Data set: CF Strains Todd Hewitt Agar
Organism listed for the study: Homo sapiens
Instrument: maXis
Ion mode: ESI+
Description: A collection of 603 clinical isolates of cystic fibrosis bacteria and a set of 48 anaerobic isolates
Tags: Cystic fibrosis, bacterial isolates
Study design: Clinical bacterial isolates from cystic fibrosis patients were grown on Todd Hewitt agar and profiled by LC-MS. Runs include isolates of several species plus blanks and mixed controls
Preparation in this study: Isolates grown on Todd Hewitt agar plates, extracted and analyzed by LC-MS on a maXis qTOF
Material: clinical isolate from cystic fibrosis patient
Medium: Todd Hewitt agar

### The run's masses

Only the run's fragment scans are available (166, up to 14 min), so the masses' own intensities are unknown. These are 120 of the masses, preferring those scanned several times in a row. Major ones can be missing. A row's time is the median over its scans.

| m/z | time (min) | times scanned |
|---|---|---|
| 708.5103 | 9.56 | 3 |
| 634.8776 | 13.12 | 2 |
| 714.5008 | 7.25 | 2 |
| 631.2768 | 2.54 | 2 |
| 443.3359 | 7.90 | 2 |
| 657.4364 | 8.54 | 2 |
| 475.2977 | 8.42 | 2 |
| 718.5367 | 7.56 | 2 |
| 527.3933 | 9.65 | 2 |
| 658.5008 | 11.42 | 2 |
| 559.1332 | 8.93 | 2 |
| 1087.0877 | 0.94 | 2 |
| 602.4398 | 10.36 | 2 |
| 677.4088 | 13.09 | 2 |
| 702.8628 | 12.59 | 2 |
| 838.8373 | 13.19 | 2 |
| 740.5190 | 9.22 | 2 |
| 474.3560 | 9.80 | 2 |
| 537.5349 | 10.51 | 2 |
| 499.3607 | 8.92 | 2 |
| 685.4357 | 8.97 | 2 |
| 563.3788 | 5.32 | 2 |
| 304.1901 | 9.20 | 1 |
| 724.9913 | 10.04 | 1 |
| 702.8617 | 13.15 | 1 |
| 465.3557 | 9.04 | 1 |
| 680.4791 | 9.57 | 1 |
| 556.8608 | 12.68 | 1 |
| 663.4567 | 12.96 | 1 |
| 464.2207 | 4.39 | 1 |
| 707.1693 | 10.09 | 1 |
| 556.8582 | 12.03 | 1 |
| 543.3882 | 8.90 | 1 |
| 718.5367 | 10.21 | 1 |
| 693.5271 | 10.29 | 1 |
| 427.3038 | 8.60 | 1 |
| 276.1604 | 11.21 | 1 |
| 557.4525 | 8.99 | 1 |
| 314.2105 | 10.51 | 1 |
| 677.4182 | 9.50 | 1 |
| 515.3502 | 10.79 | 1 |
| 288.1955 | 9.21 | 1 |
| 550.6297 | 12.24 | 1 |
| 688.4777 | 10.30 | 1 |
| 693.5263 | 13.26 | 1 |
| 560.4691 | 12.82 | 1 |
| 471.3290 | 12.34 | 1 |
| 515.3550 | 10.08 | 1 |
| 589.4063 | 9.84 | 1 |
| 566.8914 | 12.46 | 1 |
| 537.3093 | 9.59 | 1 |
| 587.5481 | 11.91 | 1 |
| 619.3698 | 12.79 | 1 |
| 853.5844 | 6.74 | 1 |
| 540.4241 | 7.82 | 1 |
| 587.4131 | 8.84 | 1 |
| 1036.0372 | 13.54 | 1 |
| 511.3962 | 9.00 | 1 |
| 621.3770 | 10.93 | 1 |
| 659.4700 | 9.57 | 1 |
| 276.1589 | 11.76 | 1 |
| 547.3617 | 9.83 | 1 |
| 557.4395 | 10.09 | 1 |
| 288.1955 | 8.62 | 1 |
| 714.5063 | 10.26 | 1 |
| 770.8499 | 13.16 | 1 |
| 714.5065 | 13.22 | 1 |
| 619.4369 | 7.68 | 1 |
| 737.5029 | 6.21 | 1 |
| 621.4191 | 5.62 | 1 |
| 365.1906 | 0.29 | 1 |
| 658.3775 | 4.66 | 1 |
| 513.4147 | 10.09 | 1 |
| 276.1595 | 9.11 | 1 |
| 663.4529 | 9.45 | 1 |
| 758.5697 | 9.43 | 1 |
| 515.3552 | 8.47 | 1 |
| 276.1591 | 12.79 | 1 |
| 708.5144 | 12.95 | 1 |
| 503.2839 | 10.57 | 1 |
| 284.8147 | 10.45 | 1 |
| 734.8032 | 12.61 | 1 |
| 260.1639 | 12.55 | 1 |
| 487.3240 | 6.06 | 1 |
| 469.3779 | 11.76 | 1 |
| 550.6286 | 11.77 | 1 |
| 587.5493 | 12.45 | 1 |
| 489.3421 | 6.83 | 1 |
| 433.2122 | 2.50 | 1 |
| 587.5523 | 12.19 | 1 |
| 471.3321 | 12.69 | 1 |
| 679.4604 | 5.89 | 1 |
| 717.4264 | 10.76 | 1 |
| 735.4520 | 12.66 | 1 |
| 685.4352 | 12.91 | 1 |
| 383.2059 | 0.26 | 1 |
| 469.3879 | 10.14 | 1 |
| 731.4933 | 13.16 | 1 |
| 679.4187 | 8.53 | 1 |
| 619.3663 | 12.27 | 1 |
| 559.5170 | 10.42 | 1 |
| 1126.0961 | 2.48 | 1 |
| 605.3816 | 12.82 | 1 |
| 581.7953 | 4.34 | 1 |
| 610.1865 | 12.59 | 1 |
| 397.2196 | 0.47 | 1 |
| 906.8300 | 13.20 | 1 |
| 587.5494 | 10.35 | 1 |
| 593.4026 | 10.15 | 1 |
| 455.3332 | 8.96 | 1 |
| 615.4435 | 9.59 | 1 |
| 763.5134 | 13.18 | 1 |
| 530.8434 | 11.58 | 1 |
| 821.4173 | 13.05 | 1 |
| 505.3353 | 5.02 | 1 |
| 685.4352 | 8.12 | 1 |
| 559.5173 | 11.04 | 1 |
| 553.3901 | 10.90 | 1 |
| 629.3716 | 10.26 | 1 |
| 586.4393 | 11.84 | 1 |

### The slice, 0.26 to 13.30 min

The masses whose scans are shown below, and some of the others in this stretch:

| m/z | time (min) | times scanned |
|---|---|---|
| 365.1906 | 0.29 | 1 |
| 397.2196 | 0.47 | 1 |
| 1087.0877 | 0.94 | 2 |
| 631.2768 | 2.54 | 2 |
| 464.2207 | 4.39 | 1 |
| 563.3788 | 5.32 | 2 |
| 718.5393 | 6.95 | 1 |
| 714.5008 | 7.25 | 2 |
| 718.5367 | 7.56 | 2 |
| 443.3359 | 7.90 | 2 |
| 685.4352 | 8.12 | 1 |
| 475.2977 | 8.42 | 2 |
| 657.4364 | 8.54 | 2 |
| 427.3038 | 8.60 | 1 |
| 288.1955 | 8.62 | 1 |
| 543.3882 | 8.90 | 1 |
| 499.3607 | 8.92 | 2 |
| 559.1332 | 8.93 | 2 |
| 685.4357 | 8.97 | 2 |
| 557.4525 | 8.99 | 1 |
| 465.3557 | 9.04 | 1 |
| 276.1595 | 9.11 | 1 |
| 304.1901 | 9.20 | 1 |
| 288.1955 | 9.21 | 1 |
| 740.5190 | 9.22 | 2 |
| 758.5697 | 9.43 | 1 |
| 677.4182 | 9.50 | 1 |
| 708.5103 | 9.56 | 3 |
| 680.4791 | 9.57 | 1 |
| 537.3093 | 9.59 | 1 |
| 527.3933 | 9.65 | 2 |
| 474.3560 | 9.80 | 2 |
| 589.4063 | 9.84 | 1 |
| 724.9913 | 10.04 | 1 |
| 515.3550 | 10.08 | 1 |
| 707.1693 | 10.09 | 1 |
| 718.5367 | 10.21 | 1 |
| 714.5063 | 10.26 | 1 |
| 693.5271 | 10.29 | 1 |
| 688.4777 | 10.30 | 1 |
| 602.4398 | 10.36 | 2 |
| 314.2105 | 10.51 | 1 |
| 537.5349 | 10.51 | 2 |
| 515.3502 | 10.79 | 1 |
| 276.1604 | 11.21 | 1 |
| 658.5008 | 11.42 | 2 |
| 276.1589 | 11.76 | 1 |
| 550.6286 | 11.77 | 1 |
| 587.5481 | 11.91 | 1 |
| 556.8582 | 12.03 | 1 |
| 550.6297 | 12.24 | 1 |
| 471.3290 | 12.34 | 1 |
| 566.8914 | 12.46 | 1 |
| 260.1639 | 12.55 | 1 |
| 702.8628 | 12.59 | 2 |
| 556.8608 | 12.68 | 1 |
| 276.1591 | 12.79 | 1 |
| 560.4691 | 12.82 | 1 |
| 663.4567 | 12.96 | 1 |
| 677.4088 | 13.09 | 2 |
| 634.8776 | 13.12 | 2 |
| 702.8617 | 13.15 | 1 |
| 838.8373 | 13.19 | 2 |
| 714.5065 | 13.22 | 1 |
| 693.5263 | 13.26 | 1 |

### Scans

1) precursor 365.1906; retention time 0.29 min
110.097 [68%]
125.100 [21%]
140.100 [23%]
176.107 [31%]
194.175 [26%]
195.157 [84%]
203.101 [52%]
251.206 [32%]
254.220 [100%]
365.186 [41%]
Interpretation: Formula: undetermined. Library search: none.

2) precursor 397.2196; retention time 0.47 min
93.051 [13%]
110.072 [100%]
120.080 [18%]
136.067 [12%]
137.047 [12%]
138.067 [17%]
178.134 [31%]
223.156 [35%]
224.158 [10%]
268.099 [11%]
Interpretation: Tentatively CC(C)CC(NC(=O)C(N)Cc1cnc[nH]1)C(=O)NC(CCC(N)=O)C(=O)O or a related isomer (C17H28N6O5, [M+H]+). Likely class: Polypeptides. This scan alone may not settle the call.
Candidates for C17H28N6O5 [M+H]+, with the chance of each:
- CC(C)CC(NC(=O)C(N)Cc1cnc[nH]1)C(=O)NC(CCC(N)=O)C(=O)O 9%
- CCC(C)C(NC(=O)C(N)Cc1cnc[nH]1)C(=O)NC(CCC(N)=O)C(=O)O 3%
- other 88%
Peak assignments:
- m/z 120.080 C8H10N+
- m/z 138.067 C6H8N3O+
- m/z 178.134 C10H16N3+
- m/z 223.156 C11H19N4O+

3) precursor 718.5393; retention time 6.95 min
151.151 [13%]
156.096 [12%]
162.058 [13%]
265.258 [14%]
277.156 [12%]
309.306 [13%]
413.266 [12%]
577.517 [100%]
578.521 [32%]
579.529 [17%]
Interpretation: PE 34:1, C39H76NO8P, [M+H]+; phosphatidylethanolamine by its class-specific fragments.
Peak assignments:
- m/z 413.266 C19H42O7P+
- m/z 577.517 C37H69O4+

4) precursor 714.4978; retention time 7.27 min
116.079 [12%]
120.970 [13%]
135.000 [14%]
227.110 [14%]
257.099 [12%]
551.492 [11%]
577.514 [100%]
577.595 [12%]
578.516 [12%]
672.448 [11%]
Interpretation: A weak lead: PE 32:0, C37H74NO8P, [M+Na]+. This ion alone may not settle the call.
Peak assignments:
- m/z 577.514 C35H70NaO4+

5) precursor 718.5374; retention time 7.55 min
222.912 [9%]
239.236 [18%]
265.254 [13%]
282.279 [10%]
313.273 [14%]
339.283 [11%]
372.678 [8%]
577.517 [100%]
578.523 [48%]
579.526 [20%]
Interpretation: Level 3: PE 34:1 | C39H76NO8P | [M+H]+.
Peak assignments:
- m/z 239.236 C16H31O+
- m/z 282.279 C18H36NO+
- m/z 313.273 C19H37O3+
- m/z 577.517 C37H69O4+

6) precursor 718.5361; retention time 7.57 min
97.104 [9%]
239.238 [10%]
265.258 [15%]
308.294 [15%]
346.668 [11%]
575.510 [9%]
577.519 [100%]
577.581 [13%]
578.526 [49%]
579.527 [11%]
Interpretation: Fragments are those of a phosphatidylethanolamine. Mass fits PE 34:1, C39H76NO8P, as [M+H]+. Sum composition; the individual chains are not resolved.
Peak assignments:
- m/z 239.238 C16H31O+
- m/z 308.294 C20H38NO+
- m/z 577.519 C37H69O4+
- m/z 578.526 C33H73NO4P+

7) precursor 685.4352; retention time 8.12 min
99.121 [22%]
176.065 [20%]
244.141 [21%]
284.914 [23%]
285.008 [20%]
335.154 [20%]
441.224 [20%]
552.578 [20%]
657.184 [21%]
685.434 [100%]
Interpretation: Best ion formula, uncertain: C42H63NaO4P+. This ion alone may not settle the call. Some main peaks are unassigned, so the spectrum may be mixed.

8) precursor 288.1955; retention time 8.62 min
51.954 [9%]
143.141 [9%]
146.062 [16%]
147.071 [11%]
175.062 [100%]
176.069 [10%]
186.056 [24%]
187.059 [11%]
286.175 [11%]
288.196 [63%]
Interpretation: Composition C18H26NO2+; not identified further. Likely class: Quinolines and derivatives.
Peak assignments:
- m/z 176.069 C10H10NO2+
- m/z 288.196 C18H26NO2+ (precursor)

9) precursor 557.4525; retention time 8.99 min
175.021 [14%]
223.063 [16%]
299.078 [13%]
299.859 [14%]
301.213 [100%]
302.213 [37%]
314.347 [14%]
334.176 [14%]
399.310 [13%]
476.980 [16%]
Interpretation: Best ion formula, uncertain: C31H61N2O6+. This scan alone may not settle the call.

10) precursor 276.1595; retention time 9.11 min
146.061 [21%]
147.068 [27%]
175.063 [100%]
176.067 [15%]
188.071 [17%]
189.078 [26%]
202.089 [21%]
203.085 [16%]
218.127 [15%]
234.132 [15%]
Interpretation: Ion C16H22NO3+, likely [M+H]+ of C16H21NO3; structure open.
Candidates for C16H21NO3 [M+H]+, with the chance of each:
- 3-hydroxy-2-(7-hydroxyheptyl)-1H-quinolin-4-one, OCCCCCCCc1nc2ccccc2c(O)c1O (in silico) 10%
- other 90%
Peak assignments:
- m/z 188.071 C11H10NO2+

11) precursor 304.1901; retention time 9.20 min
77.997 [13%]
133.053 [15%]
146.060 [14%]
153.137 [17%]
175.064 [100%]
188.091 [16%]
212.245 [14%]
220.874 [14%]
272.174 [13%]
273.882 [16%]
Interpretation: Best ion formula, uncertain: C18H26NO3+.
Peak assignments:
- m/z 77.997 C4NO+
- m/z 146.060 C9H8NO+

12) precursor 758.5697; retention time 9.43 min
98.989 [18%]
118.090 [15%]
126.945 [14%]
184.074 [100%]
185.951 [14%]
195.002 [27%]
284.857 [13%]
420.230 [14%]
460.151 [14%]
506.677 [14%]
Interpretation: Lipid: PC 34:2 (C42H80NO8P, [M+H]+).

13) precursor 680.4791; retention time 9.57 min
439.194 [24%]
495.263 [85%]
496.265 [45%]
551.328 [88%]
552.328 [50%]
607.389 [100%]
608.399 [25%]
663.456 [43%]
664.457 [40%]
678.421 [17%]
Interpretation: Likely Tris(2,4-di-tert-butylphenyl)phosphate, CC(C)(C)c1ccc(OP(=O)(Oc2ccc(C(C)(C)C)cc2C(C)(C)C)Oc2ccc(C(C)(C)C)cc2C(C)(C)C)c(C(C)(C)C)c1 (C42H63O4P, [M+NH4]+). Likely class: Organic phosphoric acids and derivatives.
Candidates for C42H63O4P [M+NH4]+, with the chance of each:
- Tris(2,4-di-tert-butylphenyl)phosphate, CC(C)(C)c1ccc(OP(=O)(Oc2ccc(C(C)(C)C)cc2C(C)(C)C)Oc2ccc(C(C)(C)C)cc2C(C)(C)C)c(C(C)(C)C)c1 80%
- other 20%
Peak assignments:
- m/z 495.263 C30H40O4P+
- m/z 551.328 C34H48O4P+
- m/z 607.389 C38H56O4P+
- m/z 663.456 C42H64O4P+

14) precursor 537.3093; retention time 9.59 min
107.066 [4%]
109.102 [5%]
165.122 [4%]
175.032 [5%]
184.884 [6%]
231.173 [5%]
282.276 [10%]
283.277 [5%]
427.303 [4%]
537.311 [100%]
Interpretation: Best ion formula, uncertain: C31H47NaO4P+. This ion alone may not settle the call.

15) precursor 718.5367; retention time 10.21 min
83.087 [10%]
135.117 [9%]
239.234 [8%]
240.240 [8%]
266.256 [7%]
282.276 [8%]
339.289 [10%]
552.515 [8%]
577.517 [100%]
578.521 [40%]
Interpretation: PE 34:1, C39H76NO8P, [M+H]+; phosphatidylethanolamine by its class-specific fragments.
Peak assignments:
- m/z 135.117 C10H15+
- m/z 239.234 C16H31O+
- m/z 282.276 C18H36NO+
- m/z 339.289 C21H39O3+
- m/z 552.515 C38H66NO+
- m/z 577.517 C37H69O4+

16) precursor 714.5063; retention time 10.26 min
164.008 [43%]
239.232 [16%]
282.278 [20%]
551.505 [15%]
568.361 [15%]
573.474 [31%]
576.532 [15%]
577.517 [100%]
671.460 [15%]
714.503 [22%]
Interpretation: Best ion formula, uncertain: C37H74NNaO8P+. Likely class: Glycerophospholipids.
Peak assignments:
- m/z 164.008 C2H8NNaO4P+
- m/z 282.278 C18H36NO+
- m/z 551.505 C35H67O4+
- m/z 576.532 C35H71NNaO3+
- m/z 577.517 C35H70NaO4+
- m/z 671.460 C35H69NaO8P+
- m/z 714.503 C37H74NNaO8P+ (precursor)

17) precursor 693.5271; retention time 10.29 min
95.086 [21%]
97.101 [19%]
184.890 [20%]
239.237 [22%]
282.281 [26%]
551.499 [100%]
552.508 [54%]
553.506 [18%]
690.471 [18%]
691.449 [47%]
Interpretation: A weak lead: PE 32:0, C37H74NO8P, [M+H]+. What was isolated is the M+1 isotope of that ion.

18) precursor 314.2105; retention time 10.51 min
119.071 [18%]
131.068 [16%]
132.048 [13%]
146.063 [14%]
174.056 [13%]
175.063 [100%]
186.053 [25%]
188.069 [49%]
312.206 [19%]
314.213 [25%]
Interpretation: Ion C20H28NO2+, likely [M+H]+ of C20H27NO2; structure open. Likely class: Quinolines and derivatives.
Candidates for C20H27NO2 [M+H]+, with the chance of each:
- 1-hydroxy-2-[(Z)-undec-4-enyl]quinolin-4-one, CCCCCCC=CCCCc1cc(=O)c2ccccc2n1O 14%
- other 86%
Peak assignments:
- m/z 186.053 C11H8NO2+
- m/z 188.069 C11H10NO2+

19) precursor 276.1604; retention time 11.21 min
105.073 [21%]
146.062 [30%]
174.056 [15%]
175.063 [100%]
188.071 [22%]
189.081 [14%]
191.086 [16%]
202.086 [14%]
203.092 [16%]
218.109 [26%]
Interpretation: Ion C16H22NO3+, likely [M+H]+ of C16H21NO3; structure open.
Peak assignments:
- m/z 188.071 C11H10NO2+
- m/z 191.086 C15H11+
- m/z 202.086 C12H12NO2+

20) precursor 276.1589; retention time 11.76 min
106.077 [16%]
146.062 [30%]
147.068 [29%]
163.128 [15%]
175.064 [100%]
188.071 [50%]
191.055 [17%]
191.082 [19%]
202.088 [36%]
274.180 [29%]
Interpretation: Ion C16H22NO3+, likely [M+H]+ of C16H21NO3; structure open.

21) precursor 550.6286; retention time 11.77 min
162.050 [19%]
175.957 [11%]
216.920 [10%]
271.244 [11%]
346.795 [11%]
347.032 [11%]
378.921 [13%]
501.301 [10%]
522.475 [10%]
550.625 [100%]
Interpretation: Best ion formula, uncertain: C38H80N+.

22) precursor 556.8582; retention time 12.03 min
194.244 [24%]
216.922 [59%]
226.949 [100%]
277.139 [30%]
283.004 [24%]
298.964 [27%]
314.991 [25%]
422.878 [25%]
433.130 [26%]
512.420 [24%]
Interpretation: Ranked ion formulas (unconfirmed): C10H13BrCl2KN2O13+ 0.66. If right, neutral C10H13BrCl2N2O13, [M+K]+. Assuming C10H13BrCl2KN2O13+: assigned product ions: 422.878 C7H11BrCl2KN2O7+, 314.991 C6H7N2O13+. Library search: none.

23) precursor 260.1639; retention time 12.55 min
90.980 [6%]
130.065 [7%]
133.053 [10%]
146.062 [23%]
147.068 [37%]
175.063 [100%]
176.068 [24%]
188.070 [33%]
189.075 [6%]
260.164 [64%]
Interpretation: [M+H]+ of C16H21NO2; probably 2-heptyl-3-hydroxy-4(1H)-Quinolone, CCCCCCCc1nc2ccccc2c(O)c1O or a near isomer. This scan alone may not settle the call.
Candidates for C16H21NO2 [M+H]+, with the chance of each:
- 2-heptyl-3-hydroxy-4(1H)-Quinolone, CCCCCCCc1nc2ccccc2c(O)c1O 38%
- other 62%
Peak assignments:
- m/z 130.065 C9H8N+
- m/z 188.070 C11H10NO2+
- m/z 260.164 C16H22NO2+ (precursor)

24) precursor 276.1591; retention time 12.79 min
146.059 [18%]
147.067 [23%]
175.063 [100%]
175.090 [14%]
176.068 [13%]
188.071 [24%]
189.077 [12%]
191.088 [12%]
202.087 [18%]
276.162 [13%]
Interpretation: Ion C16H22NO3+, likely [M+H]+ of C16H21NO3; structure open.
Peak assignments:
- m/z 146.059 C9H8NO+
- m/z 188.071 C11H10NO2+
- m/z 202.087 C12H12NO2+

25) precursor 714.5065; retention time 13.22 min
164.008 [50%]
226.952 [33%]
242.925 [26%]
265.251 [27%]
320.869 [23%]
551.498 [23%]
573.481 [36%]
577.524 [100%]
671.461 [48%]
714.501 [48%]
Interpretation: Best ion formula, uncertain: C39H73NO8P+.

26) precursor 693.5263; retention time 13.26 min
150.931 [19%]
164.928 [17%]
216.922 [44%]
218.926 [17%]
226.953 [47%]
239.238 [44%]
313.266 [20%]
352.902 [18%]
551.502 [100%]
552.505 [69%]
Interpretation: Best ion formula, uncertain: C37H75NO8P+. What was isolated is the M+1 isotope of that ion.

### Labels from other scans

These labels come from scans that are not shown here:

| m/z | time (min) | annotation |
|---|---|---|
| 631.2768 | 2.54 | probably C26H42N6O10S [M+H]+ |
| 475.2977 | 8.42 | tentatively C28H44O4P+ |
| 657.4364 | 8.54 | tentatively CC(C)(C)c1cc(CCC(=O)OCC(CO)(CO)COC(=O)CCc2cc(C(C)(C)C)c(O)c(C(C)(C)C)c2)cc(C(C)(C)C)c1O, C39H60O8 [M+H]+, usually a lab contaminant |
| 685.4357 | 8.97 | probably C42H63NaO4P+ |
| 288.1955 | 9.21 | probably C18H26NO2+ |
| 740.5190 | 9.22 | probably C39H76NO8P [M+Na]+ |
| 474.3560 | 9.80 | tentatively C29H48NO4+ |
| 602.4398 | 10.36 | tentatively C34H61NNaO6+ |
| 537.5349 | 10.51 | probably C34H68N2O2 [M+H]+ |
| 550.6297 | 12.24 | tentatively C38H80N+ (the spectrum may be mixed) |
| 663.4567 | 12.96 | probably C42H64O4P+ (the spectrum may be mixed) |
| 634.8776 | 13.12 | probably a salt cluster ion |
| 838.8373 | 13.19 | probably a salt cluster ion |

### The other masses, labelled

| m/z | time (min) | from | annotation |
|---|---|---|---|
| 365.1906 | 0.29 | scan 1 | unknown |
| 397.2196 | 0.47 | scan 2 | tentatively CC(C)CC(NC(=O)C(N)Cc1cnc[nH]1)C(=O)NC(CCC(N)=O)C(=O)O or an isomer, C17H28N6O5 [M+H]+ |
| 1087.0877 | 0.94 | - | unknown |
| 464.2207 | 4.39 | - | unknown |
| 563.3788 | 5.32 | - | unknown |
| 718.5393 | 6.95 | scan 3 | PE 34:1, C39H76NO8P [M+H]+ |
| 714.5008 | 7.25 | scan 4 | tentatively PE 32:0, C37H74NO8P [M+Na]+ |
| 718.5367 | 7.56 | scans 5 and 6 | PE 34:1, C39H76NO8P [M+H]+ |
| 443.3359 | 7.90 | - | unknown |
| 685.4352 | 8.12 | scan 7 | tentatively C42H63NaO4P+ (the spectrum may be mixed) |
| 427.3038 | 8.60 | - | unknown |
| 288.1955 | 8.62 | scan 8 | C18H26NO2+ |
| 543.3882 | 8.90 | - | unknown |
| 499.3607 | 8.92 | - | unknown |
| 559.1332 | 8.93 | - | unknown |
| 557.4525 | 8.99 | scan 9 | tentatively C31H61N2O6+ |
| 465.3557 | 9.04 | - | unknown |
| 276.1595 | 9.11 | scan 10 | probably C16H21NO3 [M+H]+ |
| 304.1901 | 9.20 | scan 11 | tentatively C18H26NO3+ |
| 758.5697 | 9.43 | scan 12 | PC 34:2, C42H80NO8P [M+H]+ |
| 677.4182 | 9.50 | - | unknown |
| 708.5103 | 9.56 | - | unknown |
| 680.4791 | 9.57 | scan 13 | likely Tris(2,4-di-tert-butylphenyl)phosphate, C42H63O4P [M+NH4]+, usually a lab contaminant |
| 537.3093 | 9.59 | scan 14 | tentatively C31H47NaO4P+ |
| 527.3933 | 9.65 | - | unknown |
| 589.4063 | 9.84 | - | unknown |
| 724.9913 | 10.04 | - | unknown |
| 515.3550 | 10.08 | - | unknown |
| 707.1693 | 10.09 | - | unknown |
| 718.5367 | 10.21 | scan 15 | PE 34:1, C39H76NO8P [M+H]+ |
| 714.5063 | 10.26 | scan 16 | tentatively C37H74NNaO8P+ |
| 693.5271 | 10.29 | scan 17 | perhaps an isotope peak of C37H75NO8P+ |
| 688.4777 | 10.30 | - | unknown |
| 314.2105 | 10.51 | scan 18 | probably C20H27NO2 [M+H]+ |
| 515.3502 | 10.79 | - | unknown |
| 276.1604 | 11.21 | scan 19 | probably C16H21NO3 [M+H]+ |
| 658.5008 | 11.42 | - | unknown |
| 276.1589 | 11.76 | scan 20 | probably C16H21NO3 [M+H]+ |
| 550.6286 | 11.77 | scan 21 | tentatively C38H80N+ |
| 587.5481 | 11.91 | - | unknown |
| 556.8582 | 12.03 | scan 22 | unknown |
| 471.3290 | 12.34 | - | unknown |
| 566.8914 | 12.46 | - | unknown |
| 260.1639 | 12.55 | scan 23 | likely 2-heptyl-3-hydroxy-4(1H)-Quinolone or an isomer, C16H21NO2 [M+H]+ |
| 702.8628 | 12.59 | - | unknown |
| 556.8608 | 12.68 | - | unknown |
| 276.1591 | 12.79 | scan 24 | probably C16H21NO3 [M+H]+ |
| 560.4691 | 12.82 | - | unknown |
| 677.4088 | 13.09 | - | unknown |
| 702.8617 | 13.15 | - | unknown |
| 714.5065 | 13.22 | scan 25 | tentatively C39H73NO8P+ |
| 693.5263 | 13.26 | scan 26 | perhaps an isotope peak of C37H75NO8P+ |